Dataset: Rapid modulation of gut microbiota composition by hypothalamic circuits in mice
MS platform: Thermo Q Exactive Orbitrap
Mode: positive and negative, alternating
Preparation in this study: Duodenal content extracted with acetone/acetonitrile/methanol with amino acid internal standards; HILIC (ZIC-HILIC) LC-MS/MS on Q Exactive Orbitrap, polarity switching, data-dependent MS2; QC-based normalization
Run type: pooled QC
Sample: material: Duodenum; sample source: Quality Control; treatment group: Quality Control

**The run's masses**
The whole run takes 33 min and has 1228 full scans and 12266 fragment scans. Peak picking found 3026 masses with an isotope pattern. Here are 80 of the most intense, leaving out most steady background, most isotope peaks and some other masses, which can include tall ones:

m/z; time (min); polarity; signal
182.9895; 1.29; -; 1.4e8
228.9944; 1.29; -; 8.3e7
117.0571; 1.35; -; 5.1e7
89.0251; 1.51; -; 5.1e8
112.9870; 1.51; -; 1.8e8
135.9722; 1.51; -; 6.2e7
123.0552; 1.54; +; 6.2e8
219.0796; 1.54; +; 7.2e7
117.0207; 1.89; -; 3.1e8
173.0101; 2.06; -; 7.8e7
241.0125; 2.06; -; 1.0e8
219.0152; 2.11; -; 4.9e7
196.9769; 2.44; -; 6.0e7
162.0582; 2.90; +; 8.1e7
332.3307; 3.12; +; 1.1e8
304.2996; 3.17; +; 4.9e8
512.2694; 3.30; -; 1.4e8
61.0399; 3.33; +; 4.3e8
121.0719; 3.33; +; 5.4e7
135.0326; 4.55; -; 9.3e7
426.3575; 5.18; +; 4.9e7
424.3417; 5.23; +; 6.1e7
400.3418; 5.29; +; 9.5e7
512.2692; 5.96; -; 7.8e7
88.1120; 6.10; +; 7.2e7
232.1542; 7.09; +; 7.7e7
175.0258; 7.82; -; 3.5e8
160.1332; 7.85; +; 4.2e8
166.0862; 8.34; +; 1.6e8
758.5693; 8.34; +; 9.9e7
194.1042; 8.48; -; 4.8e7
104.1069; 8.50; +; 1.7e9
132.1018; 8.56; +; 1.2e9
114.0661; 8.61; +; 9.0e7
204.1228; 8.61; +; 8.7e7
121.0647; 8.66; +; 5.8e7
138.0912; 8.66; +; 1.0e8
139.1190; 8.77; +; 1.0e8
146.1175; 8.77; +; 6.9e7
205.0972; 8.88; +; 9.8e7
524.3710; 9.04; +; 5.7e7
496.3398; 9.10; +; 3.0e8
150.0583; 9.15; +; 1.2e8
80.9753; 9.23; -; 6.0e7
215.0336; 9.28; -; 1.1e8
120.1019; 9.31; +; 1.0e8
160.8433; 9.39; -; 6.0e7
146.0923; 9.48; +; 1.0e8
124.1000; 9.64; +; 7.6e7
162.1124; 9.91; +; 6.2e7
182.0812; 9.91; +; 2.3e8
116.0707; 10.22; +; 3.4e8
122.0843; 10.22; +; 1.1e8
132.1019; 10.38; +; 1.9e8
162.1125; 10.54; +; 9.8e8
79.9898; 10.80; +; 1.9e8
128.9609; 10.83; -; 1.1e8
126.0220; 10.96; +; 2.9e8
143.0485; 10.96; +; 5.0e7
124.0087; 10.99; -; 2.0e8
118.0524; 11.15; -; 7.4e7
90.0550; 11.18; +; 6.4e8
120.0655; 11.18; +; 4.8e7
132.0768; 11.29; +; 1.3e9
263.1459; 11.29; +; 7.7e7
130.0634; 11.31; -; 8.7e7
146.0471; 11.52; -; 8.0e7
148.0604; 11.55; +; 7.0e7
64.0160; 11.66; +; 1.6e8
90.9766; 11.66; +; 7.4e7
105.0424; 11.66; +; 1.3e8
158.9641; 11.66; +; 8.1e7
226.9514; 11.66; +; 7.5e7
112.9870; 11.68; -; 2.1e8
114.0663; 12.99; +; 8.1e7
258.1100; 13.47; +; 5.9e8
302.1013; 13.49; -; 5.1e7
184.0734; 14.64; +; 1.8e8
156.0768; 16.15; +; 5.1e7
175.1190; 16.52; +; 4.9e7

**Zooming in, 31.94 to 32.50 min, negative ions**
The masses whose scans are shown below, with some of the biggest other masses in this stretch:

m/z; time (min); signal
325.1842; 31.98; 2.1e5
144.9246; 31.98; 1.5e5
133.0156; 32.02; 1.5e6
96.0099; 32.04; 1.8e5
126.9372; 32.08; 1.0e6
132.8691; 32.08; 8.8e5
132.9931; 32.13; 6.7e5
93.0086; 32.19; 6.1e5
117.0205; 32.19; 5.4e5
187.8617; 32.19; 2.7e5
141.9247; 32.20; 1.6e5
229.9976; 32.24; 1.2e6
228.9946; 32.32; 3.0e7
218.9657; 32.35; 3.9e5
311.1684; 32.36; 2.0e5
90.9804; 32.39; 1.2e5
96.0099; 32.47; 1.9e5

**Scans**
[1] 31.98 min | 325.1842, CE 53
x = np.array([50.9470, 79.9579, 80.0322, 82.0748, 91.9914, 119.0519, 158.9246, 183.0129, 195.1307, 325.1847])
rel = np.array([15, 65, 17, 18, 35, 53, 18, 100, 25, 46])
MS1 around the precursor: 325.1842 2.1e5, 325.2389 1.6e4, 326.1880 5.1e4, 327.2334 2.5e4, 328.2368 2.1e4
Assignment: C18H29O3S-; most likely C18H30O3S as [M-H]-. No structure assigned. Class: Benzene and substituted derivatives. A better scan would help confirm this.
Peak formulas, by exact mass: 325.1847 precursor | 183.0129 C8H7O3S-
Ranked candidates for C18H30O3S [M-H]-: 4-dodecan-3-ylbenzenesulfonic acid, CCCCCCCCCC(CC)c1ccc(S(=O)(=O)O)cc1: 0.12 | 2-dodecan-3-ylbenzenesulfonic acid, CCCCCCCCCC(CC)c1ccccc1S(=O)(=O)O: 0.05 | 4-dodecan-2-ylbenzenesulfonic acid, CCCCCCCCCCC(C)c1ccc(S(=O)(=O)O)cc1: 0.04 | something else: 0.79

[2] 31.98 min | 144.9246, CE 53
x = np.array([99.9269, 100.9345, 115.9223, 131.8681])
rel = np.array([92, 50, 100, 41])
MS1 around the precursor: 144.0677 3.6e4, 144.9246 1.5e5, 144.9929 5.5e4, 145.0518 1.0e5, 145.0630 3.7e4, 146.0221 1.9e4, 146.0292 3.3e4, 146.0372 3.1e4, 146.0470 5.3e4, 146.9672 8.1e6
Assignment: Reads as inorganic or metal-containing ion. The spectrum may be mixed.

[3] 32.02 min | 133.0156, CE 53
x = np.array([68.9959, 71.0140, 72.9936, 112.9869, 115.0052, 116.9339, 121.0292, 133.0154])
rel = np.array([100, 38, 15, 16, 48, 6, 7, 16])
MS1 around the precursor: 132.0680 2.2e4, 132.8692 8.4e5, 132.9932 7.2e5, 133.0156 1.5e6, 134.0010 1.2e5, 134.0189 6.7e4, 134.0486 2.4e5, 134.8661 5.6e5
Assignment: Ion formula probably C5HN4O-. A better scan would help confirm this. The spectrum may be mixed.

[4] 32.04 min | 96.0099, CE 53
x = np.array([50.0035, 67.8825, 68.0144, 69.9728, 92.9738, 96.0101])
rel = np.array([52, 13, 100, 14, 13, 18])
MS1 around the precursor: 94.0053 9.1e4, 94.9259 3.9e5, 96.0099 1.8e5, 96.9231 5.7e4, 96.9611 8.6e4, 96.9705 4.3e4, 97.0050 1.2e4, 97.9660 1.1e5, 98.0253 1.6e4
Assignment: Neutral losses: CO to 68.0144, CH2O2 to 50.0035. Small ions: 68.0144 C3H2NO-.

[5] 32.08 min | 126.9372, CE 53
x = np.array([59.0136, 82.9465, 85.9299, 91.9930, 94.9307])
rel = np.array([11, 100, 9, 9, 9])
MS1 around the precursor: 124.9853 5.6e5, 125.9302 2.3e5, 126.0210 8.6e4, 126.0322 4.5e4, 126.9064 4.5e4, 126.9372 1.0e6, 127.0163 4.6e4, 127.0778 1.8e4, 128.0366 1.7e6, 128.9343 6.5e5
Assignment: Neutral losses: CO2 to 82.9465.

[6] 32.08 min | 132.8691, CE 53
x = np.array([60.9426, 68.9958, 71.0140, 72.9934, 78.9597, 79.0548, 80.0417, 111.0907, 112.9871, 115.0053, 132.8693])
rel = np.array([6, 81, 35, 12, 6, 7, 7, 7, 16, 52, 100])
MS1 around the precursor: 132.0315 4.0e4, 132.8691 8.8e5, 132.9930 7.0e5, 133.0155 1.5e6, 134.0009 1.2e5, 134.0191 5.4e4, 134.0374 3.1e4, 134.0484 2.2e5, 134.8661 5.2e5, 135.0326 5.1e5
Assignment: No confident match or formula. The spectrum may be mixed.

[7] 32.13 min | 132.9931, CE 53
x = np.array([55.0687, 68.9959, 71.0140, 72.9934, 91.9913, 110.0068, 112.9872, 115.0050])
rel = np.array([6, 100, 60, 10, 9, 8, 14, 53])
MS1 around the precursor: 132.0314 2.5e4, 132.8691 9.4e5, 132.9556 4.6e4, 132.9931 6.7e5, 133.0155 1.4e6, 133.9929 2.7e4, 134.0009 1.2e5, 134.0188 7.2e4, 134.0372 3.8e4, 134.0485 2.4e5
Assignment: Small ions: 71.0140 C3H3O2-. The spectrum may be mixed.

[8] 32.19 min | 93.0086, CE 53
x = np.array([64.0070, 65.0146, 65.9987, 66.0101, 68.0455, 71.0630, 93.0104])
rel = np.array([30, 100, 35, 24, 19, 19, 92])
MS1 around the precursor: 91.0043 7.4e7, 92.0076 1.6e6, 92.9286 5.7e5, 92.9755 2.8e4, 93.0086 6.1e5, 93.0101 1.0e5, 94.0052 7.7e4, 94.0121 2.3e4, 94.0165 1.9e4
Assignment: Neutral losses: HCN to 65.9987, CO to 65.0146. The spectrum may be mixed.

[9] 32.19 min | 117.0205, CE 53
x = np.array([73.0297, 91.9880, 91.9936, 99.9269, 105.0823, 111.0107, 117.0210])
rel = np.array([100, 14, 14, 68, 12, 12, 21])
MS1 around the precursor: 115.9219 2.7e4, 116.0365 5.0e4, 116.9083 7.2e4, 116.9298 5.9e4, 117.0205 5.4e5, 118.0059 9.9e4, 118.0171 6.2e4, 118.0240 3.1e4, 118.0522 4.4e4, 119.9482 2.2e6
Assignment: Reads as inorganic or metal-containing ion. A better scan would help confirm this.

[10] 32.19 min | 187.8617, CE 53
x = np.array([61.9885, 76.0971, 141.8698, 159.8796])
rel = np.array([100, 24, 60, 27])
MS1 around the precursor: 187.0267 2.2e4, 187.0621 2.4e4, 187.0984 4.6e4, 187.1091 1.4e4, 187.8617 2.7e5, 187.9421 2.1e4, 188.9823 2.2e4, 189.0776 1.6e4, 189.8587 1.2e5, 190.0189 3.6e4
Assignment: Reads as inorganic or metal-containing ion.

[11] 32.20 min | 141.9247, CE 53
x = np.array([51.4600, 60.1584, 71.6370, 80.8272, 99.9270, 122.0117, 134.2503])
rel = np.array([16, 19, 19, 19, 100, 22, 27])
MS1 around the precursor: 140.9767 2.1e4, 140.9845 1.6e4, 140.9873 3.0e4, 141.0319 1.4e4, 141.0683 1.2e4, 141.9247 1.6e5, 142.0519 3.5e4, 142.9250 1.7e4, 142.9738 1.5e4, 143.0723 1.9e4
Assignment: Reads as inorganic or metal-containing ion. A better scan would help confirm this.

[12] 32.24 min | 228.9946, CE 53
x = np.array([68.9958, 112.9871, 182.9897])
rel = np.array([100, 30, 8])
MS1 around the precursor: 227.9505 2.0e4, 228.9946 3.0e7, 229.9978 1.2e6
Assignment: Ion formula probably C4H3F6O4-.
Peak formulas, by exact mass: 182.9897 C3HF6O2- (loss of CH2O2) | 68.9958 CF3-

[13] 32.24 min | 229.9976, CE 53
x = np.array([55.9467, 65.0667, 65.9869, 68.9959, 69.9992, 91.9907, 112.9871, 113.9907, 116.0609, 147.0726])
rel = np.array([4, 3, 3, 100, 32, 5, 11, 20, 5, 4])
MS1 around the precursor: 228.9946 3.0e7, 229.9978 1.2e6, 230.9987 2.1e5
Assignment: Ion formula probably C4H3F6O4-. What was isolated is the M+1 isotope of that ion.

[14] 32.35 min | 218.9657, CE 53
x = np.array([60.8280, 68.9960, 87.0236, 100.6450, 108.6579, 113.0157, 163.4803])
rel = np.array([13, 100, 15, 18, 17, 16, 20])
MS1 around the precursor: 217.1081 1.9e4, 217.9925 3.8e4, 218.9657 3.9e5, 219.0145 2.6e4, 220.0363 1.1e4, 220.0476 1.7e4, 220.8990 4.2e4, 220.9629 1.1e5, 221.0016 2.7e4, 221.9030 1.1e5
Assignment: Likely 1,1,1,3,3,3-hexafluoropropane-2,2-diol, OC(O)(C(F)(F)F)C(F)(F)F (C3H2F6O2, [M+Cl]-). A better scan would help confirm this.
Peak formulas, by exact mass: 68.9960 CF3-
Ranked candidates for C3H2F6O2 [M+Cl]-: 1,1,1,3,3,3-hexafluoropropane-2,2-diol, OC(O)(C(F)(F)F)C(F)(F)F: 0.76 | something else: 0.24

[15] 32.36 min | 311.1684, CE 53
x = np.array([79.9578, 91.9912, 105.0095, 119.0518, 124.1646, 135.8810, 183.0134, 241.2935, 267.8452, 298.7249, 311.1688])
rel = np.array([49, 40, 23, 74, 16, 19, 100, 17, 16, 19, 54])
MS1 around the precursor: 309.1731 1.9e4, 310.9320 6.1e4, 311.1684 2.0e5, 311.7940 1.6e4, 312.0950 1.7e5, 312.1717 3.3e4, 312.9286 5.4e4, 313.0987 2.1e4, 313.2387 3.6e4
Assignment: Ion formula C17H27O3S-; adduct and structure open. A better scan would help confirm this.

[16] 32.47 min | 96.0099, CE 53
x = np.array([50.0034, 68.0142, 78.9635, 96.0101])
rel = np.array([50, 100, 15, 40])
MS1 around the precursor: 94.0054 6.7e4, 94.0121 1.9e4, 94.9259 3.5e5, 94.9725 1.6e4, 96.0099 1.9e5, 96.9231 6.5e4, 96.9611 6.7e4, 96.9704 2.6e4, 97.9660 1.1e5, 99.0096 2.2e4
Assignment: Ion formula C4H2NO2-; adduct and structure open.
Peak formulas, by exact mass: 96.0101 precursor | 68.0142 C3H2NO- (loss of CO) | 50.0034 C3N- (loss of CH2O2)

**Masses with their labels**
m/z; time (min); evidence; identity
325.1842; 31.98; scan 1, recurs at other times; probably C18H30O3S [M-H]- (perhaps background, or a peak's tail)
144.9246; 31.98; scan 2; probably an inorganic or metal-containing ion
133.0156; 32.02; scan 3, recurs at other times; tentatively C5HN4O- (the spectrum may be mixed) (perhaps background, or a peak's tail)
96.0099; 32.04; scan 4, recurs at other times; unlabelled (perhaps background, or a peak's tail)
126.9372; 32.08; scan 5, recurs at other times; unlabelled (perhaps background, or a peak's tail)
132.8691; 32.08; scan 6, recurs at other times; unlabelled (perhaps background, or a peak's tail)
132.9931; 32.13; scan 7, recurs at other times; unlabelled (perhaps background, or a peak's tail)
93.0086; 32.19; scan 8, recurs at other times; unlabelled (perhaps background, or a peak's tail)
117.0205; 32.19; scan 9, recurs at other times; probably an inorganic or metal-containing ion (perhaps background, or a peak's tail)
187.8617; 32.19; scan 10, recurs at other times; probably an inorganic or metal-containing ion (perhaps background, or a peak's tail)
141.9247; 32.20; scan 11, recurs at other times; probably an inorganic or metal-containing ion (perhaps background, or a peak's tail)
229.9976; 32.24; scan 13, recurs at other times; perhaps an isotope peak of C4H3F6O4- (perhaps background, or a peak's tail)
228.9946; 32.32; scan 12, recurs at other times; tentatively C4H3F6O4- (perhaps background, or a peak's tail)
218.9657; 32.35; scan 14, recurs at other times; likely 1,1,1,3,3,3-hexafluoropropane-2,2-diol, C3H2F6O2 [M+Cl]-, usually a lab contaminant (perhaps background, or a peak's tail)
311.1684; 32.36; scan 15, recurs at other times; probably C17H27O3S- (perhaps background, or a peak's tail)
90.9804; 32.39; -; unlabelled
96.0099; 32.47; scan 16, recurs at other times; C4H2NO2- (perhaps background, or a peak's tail)